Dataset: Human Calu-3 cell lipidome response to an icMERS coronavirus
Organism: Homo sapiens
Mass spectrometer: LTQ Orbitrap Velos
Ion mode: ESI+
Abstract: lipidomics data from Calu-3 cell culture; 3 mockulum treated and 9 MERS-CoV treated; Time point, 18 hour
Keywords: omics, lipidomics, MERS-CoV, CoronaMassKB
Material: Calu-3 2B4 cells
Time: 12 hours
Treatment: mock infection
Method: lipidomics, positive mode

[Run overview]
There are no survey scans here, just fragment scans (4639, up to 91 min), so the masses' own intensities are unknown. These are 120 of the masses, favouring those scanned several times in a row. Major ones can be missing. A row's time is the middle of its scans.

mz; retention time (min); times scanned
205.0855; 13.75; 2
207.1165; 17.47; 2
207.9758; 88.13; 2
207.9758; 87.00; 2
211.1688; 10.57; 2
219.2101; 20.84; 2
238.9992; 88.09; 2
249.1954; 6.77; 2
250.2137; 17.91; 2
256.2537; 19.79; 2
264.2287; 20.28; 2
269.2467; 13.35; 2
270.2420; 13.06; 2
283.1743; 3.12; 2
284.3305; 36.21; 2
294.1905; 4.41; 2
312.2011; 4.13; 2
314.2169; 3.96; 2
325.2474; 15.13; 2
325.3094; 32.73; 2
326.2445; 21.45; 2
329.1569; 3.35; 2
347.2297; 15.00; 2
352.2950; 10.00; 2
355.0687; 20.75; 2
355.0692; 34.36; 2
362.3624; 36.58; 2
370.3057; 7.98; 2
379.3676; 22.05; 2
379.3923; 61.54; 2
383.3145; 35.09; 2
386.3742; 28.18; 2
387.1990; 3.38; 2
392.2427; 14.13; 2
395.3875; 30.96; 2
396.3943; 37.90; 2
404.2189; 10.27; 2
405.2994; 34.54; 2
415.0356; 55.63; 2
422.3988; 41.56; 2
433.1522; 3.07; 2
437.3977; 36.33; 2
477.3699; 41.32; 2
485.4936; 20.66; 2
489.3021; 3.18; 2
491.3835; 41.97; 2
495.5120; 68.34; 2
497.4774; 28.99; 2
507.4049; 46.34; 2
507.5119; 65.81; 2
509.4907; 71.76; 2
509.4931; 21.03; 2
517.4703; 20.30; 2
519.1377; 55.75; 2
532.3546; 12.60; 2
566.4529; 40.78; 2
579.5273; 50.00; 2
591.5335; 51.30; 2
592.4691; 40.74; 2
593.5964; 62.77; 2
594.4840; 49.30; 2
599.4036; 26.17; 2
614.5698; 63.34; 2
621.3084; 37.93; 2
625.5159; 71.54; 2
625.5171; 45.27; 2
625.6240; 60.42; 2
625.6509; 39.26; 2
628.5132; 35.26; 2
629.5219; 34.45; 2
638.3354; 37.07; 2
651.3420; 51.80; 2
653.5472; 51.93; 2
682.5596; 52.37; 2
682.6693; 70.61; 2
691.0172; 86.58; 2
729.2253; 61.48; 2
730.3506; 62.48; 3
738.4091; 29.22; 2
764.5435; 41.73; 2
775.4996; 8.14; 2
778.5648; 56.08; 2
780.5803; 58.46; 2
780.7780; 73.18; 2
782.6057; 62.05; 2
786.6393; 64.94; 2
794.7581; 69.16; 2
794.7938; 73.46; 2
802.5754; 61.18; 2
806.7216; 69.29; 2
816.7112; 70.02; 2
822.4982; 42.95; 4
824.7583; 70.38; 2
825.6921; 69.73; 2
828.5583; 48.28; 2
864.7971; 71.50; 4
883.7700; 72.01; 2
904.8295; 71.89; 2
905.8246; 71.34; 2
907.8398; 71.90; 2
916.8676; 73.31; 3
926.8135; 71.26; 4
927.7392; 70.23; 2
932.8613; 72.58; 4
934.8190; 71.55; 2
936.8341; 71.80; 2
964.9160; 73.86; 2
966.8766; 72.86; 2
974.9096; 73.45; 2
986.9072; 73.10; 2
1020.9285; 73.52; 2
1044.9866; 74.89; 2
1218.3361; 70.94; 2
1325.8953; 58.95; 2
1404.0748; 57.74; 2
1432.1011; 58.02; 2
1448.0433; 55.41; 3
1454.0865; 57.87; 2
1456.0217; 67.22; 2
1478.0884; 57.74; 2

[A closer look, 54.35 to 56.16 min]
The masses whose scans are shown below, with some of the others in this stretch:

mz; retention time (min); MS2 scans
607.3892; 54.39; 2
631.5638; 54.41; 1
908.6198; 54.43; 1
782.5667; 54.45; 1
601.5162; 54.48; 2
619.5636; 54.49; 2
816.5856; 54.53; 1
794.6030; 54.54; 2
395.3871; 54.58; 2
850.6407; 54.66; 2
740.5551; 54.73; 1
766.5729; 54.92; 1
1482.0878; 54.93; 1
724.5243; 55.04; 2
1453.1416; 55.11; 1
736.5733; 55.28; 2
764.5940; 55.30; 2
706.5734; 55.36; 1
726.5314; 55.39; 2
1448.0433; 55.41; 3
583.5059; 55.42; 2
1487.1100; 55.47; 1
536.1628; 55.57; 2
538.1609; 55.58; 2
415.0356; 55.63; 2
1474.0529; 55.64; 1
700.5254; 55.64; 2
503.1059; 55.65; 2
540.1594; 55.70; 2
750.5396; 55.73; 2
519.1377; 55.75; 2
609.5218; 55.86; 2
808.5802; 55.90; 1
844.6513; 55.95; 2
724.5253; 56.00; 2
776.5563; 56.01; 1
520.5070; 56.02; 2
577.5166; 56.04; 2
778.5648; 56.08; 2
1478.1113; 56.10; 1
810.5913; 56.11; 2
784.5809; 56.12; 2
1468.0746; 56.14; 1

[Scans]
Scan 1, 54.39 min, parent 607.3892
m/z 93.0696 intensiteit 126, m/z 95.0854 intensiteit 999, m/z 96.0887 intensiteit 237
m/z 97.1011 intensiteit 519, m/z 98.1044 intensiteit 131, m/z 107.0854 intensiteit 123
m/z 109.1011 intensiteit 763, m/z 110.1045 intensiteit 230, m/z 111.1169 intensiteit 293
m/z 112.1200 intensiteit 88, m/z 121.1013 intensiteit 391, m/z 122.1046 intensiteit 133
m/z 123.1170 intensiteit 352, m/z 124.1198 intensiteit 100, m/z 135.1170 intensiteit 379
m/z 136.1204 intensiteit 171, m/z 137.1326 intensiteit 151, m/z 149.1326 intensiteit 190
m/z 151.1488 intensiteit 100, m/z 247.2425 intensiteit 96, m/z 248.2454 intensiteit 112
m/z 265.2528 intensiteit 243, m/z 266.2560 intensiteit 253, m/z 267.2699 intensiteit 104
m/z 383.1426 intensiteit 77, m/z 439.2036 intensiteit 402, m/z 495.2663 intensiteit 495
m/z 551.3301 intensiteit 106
Ion C38H56O4P+, likely [M+H]+ of C38H55O4P; structure open. A better scan would help confirm this. (p = 0.80).
Assigned peaks: 551.3301 C34H48O4P+; 495.2663 C30H40O4P+; 439.2036 C26H32O4P+; 383.1426 C22H24O4P+; 265.2528 C18H33O+; 247.2425 C18H31+; 151.1488 C11H19+; 149.1326 C11H17+; 137.1326 C10H17+; 135.1170 C10H15+; 123.1170 C9H15+; 121.1013 C9H13+; 111.1169 C8H15+; 109.1011 C8H13+; 107.0854 C8H11+; 97.1011 C7H13+; 95.0854 C7H11+; 93.0696 C7H9+
Candidates for C38H55O4P [M+H]+, with the chance of each: CC(C)(C)c1ccc(OP(=O)(Oc2ccc(C(C)(C)C)cc2C(C)(C)C)Oc2ccc(C(C)(C)C)cc2C(C)(C)C)cc1 (in silico), p=0.11; (2-tert-butylphenyl) bis(2,4-ditert-butylphenyl) phosphate, CC(C)(C)c1ccc(OP(=O)(Oc2ccccc2C(C)(C)C)Oc2ccc(C(C)(C)C)cc2C(C)(C)C)c(C(C)(C)C)c1, p=0.03; other, p=0.86

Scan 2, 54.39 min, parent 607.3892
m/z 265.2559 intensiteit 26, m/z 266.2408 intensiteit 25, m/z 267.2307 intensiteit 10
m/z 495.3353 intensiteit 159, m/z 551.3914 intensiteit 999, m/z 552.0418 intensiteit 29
Ion formula probably C38H56O4P+. A better scan would help confirm this. Much of the strong signal is not assigned to this ion.

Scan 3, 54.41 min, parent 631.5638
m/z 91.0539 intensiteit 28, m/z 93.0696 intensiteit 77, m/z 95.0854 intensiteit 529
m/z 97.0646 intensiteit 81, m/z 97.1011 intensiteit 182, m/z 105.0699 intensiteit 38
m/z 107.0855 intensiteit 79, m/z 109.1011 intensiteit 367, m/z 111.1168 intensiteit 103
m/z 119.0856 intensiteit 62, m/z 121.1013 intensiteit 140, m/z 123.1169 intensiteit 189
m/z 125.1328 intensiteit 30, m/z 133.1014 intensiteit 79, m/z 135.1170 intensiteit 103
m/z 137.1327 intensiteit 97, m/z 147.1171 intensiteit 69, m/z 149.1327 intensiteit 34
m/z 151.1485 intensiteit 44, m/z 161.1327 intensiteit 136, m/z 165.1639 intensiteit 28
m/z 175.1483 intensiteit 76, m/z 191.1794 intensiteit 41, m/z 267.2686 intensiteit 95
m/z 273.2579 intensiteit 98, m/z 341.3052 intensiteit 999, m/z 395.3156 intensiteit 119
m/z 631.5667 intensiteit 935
Ion C41H75O4+, likely [M+H-H2O]+ of C41H76O5; structure open. (p = 0.91). Likely class: Glycerolipids.
Assigned peaks: 631.5667 precursor; 395.3156 C24H43O4+; 341.3052 C21H41O3+; 273.2579 C20H33+; 267.2686 C18H35O+; 191.1794 C14H23+; 175.1483 C13H19+; 161.1327 C12H17+; 151.1485 C11H19+; 147.1171 C11H15+; 137.1327 C10H17+; 135.1170 C10H15+; 133.1014 C10H13+; 123.1169 C9H15+; 121.1013 C9H13+; 119.0856 C9H11+; 111.1168 C8H15+; 109.1011 C8H13+; 107.0855 C8H11+; 97.1011 C7H13+; 97.0646 C6H9O+; 95.0854 C7H11+; 93.0696 C7H9+

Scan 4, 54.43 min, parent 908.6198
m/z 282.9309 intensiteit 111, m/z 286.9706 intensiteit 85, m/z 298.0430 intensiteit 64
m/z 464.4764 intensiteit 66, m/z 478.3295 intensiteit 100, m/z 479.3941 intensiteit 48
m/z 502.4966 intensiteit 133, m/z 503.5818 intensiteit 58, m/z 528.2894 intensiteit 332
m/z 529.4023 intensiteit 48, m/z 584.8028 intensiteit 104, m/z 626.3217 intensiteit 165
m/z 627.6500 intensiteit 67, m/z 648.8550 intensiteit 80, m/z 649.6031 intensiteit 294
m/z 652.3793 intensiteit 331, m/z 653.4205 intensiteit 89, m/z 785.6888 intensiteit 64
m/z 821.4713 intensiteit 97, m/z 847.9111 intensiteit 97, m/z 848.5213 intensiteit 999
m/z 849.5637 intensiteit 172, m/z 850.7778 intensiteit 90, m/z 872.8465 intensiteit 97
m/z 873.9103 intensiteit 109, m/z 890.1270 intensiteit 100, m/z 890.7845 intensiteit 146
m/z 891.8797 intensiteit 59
Ion formula probably C47H91NO13P+. A better scan would help confirm this. Much of the strong signal is not assigned to this ion.

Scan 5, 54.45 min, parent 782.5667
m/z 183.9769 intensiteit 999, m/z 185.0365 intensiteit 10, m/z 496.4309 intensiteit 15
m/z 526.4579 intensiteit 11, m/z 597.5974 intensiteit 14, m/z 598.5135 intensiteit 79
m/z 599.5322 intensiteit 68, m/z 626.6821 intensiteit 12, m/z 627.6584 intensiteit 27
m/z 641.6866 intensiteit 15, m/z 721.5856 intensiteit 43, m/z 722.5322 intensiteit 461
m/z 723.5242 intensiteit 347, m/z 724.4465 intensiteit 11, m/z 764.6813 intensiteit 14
Ion formula probably C44H81NO8P+. A better scan would help confirm this. (p = 0.69)

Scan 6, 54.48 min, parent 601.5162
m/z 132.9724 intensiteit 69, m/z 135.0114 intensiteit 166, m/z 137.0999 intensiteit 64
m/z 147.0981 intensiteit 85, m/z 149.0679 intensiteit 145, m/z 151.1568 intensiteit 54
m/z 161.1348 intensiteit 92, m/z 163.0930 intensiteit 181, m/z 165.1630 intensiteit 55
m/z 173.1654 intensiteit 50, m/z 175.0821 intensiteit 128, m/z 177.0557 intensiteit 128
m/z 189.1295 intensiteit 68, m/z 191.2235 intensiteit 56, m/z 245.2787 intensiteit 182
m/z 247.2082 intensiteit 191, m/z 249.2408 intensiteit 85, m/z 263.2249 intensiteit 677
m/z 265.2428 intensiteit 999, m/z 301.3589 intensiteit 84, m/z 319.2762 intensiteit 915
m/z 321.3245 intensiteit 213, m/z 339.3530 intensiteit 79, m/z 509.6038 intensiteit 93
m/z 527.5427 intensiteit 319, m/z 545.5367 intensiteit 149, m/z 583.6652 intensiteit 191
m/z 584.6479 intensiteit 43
Ion formula probably C39H69O4+. A better scan would help confirm this. Much of the strong signal is not assigned to this ion.

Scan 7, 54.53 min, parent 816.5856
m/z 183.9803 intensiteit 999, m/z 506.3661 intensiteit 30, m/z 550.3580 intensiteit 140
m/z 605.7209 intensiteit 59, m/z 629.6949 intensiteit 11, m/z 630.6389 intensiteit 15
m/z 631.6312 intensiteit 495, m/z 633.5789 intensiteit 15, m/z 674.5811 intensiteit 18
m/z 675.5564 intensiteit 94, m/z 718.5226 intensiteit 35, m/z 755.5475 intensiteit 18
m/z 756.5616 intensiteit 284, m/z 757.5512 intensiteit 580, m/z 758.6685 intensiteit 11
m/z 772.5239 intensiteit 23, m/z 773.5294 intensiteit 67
Probably PC O-38:5, C46H84NO7P, as [M+Na]+. This ion alone may not settle the call. (p = 0.74)

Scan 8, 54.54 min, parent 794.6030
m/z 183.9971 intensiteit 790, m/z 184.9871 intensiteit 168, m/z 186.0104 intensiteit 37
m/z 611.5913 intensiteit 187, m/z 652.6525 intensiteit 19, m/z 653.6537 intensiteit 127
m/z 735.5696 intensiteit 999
Appears at about the same time as scan 7, and the two masses fit one molecule, C46H84NO7P, as [M+Na]+ there and [M+H]+ here. Without that clue: Tentatively the lipid PC 38:3 (C46H86NO8P, [M+H-H2O]+). (p = 0.59).
Assigned peaks: 735.5696 C44H80O6P+; 184.9871 C6H4NO4P+•

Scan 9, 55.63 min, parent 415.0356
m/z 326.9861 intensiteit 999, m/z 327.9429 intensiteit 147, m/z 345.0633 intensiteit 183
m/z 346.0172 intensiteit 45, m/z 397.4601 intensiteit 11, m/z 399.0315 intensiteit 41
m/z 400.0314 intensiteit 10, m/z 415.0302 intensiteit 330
Reads as inorganic or metal-containing ion. (p = 0.80)

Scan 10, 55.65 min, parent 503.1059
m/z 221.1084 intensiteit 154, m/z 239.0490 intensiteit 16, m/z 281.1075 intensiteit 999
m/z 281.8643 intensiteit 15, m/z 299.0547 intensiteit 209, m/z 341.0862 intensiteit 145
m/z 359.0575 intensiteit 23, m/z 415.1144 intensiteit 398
Reads as siloxane background ion. A better scan would help confirm this. (p = 0.93)

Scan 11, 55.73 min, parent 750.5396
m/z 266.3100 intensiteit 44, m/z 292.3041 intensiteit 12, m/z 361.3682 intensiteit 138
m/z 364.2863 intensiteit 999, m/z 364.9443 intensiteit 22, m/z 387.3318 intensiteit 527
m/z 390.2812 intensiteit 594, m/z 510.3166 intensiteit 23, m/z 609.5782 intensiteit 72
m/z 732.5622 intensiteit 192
Ion formula probably C43H77NO7P+. A better scan would help confirm this.

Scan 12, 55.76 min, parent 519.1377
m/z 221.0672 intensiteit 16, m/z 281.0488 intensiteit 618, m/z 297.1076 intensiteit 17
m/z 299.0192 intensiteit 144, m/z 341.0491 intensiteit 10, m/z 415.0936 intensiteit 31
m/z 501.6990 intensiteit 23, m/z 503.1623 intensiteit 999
Reads as siloxane background ion. A better scan would help confirm this. (p = 0.93)

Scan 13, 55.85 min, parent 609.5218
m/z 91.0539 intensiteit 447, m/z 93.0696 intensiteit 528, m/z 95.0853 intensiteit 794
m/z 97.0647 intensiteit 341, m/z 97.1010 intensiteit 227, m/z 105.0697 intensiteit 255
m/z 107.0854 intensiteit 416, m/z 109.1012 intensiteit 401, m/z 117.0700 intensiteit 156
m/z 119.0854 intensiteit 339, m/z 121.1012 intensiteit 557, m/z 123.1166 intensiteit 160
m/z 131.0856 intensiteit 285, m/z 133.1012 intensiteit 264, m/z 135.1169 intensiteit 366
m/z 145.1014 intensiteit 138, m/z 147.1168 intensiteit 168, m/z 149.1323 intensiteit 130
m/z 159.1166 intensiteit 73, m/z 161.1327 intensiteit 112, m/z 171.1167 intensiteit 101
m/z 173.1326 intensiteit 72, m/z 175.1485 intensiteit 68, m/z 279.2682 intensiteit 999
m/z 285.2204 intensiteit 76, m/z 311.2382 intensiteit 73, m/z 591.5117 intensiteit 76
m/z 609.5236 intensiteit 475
C41H69O3+ fits the precursor's mass; [M+H]+ of C41H68O3. Structure not assigned.
Assigned peaks: 609.5236 precursor; 311.2382 C22H31O+; 279.2682 C19H35O+; 175.1485 C13H19+; 173.1326 C13H17+; 171.1167 C13H15+; 161.1327 C12H17+; 159.1166 C12H15+; 149.1323 C11H17+; 147.1168 C11H15+; 145.1014 C11H13+; 135.1169 C10H15+; 133.1012 C10H13+; 131.0856 C10H11+; 123.1166 C9H15+; 121.1012 C9H13+; 119.0854 C9H11+; 117.0700 C9H9+; 109.1012 C8H13+; 107.0854 C8H11+; 105.0697 C8H9+; 97.1010 C7H13+; 97.0647 C6H9O+; 95.0853 C7H11+; 93.0696 C7H9+; 91.0539 C7H7+

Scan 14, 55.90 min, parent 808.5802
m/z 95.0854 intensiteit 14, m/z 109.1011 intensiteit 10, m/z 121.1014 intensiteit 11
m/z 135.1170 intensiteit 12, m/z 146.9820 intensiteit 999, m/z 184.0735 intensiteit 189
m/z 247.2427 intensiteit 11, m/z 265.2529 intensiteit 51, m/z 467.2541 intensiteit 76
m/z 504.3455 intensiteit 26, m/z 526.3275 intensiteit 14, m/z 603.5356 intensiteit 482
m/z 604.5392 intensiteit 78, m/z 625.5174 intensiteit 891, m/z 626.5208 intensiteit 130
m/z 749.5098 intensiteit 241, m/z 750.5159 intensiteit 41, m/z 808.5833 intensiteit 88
Composition C44H84NNaO8P+; not identified further. (p = 0.95).
Assigned peaks: 808.5833 precursor; 749.5098 C41H75NaO8P+; 603.5356 C39H71O4+; 467.2541 C23H41NaO6P+; 265.2529 C18H33O+; 146.9820 C2H5NaO4P+

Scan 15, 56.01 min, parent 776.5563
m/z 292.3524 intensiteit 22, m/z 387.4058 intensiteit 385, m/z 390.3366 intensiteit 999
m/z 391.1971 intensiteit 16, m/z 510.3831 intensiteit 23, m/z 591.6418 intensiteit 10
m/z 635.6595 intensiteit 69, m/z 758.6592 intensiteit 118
Tentatively the lipid PE 40:5 (C45H80NO8P, [M+H-H2O]+). A better scan would help confirm this. (p = 0.70).
Assigned peaks: 390.3366 C25H44NO2+

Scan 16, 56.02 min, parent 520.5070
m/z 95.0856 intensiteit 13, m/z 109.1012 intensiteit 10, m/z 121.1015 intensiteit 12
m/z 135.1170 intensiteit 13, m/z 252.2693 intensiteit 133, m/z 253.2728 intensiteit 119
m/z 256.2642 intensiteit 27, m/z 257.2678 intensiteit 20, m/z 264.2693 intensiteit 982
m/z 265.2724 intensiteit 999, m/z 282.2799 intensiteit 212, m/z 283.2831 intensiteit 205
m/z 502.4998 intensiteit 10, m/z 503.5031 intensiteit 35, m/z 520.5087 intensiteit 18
The fragments point to ceramide: Cer 18:1;O2/16:0, C34H67NO3, [M+H-H2O]+.
Assigned peaks: 520.5087 precursor; 282.2799 C18H36NO+; 264.2693 C18H34N+; 252.2693 C17H34N+

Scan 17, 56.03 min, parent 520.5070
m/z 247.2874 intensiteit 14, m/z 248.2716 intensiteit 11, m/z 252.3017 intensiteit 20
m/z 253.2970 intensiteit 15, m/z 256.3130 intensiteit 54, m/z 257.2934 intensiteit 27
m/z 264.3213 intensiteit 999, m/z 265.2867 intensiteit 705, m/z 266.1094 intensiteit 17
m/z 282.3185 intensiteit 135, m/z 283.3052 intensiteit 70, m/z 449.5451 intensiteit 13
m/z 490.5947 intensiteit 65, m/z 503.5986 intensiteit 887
Composition C34H66NO2+; not identified further. A better scan would help confirm this. Much of the strong signal is not assigned to this ion.

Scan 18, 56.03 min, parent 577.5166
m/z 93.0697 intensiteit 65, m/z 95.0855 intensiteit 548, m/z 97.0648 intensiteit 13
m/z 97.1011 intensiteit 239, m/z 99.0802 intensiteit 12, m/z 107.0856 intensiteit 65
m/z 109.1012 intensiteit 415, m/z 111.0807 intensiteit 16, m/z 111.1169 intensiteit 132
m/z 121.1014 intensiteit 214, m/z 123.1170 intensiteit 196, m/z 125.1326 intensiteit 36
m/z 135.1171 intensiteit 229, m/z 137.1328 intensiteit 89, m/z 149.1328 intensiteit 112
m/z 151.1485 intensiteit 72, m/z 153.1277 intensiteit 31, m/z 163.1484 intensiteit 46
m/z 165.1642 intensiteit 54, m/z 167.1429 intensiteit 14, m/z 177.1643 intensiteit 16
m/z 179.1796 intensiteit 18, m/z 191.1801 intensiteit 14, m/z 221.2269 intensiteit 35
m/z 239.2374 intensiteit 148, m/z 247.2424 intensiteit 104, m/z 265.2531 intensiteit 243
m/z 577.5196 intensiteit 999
Composition C37H69O4+; not identified further. (p = 1.00). Likely class: Glycerolipids.
Assigned peaks: 577.5196 precursor; 265.2531 C18H33O+; 247.2424 C18H31+; 239.2374 C16H31O+; 221.2269 C16H29+; 165.1642 C12H21+; 163.1484 C12H19+; 153.1277 C10H17O+; 151.1485 C11H19+; 149.1328 C11H17+; 137.1328 C10H17+; 135.1171 C10H15+; 125.1326 C9H17+; 123.1170 C9H15+; 121.1014 C9H13+; 111.1169 C8H15+; 109.1012 C8H13+; 107.0856 C8H11+; 97.1011 C7H13+; 95.0855 C7H11+; 93.0697 C7H9+

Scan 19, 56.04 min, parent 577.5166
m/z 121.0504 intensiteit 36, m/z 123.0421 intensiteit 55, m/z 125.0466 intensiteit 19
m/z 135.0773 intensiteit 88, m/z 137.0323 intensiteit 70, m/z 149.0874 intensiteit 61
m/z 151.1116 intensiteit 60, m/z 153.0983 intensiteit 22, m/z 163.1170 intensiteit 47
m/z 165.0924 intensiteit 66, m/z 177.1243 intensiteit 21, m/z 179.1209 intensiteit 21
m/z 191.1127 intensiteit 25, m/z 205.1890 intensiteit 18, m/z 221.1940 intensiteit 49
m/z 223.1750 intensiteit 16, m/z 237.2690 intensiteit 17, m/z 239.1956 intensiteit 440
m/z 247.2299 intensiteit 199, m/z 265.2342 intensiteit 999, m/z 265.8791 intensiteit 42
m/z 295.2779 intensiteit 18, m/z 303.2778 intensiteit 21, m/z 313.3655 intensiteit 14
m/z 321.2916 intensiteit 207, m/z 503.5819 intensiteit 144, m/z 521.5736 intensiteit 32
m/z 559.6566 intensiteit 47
Composition C37H69O4+; not identified further. A better scan would help confirm this.

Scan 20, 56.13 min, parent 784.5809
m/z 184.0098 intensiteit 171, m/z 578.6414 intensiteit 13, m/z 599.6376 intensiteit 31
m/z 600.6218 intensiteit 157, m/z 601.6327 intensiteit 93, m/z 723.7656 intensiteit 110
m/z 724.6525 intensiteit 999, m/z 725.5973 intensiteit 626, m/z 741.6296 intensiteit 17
Ion formula probably C44H83NO8P+. A better scan would help confirm this. Much of the strong signal is not assigned to this ion.

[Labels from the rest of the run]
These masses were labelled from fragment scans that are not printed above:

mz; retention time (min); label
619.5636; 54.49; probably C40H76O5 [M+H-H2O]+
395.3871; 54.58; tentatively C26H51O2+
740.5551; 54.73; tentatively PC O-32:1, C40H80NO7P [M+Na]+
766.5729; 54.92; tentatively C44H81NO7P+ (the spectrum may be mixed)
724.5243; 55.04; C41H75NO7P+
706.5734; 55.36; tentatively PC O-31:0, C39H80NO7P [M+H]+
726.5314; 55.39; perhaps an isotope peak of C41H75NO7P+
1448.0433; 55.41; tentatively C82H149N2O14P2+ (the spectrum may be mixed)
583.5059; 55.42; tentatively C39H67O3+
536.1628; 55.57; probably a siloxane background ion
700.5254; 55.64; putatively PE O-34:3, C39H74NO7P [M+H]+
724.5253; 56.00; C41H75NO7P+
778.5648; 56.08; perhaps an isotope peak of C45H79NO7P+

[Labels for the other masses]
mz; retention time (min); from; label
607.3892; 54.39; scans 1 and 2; probably C38H55O4P [M+H]+
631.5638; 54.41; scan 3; probably C41H76O5 [M+H-H2O]+
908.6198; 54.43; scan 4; tentatively C47H91NO13P+ (the spectrum may be mixed)
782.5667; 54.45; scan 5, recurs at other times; tentatively C44H81NO8P+ (perhaps background, or a peak's tail)
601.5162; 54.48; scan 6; tentatively C39H69O4+ (the spectrum may be mixed)
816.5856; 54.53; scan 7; likely PC O-38:5, C46H84NO7P [M+Na]+
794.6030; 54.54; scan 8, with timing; tentatively PC 38:3, C46H86NO8P [M+H-H2O]+, though it may just be [M+H]+ of the molecule that gives 816.5856 (likely PC O-38:5)
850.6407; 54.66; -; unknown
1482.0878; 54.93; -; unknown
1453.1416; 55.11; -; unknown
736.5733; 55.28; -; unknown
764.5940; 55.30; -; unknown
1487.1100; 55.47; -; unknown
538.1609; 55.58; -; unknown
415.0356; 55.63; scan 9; probably an inorganic or metal-containing ion
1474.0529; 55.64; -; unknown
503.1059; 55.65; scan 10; probably a siloxane background ion
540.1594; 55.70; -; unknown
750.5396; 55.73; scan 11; tentatively C43H77NO7P+
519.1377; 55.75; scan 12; probably a siloxane background ion
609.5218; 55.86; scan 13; probably C41H68O3 [M+H]+
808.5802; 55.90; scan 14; C44H84NNaO8P+
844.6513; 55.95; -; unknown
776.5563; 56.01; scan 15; tentatively PE 40:5, C45H80NO8P [M+H-H2O]+
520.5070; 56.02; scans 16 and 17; Cer 18:1;O2/16:0, C34H67NO3 [M+H-H2O]+
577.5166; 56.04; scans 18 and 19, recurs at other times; C37H69O4+ (perhaps background, or a peak's tail)
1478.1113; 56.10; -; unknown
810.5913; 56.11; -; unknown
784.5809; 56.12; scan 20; tentatively C44H83NO8P+ (the spectrum may be mixed)
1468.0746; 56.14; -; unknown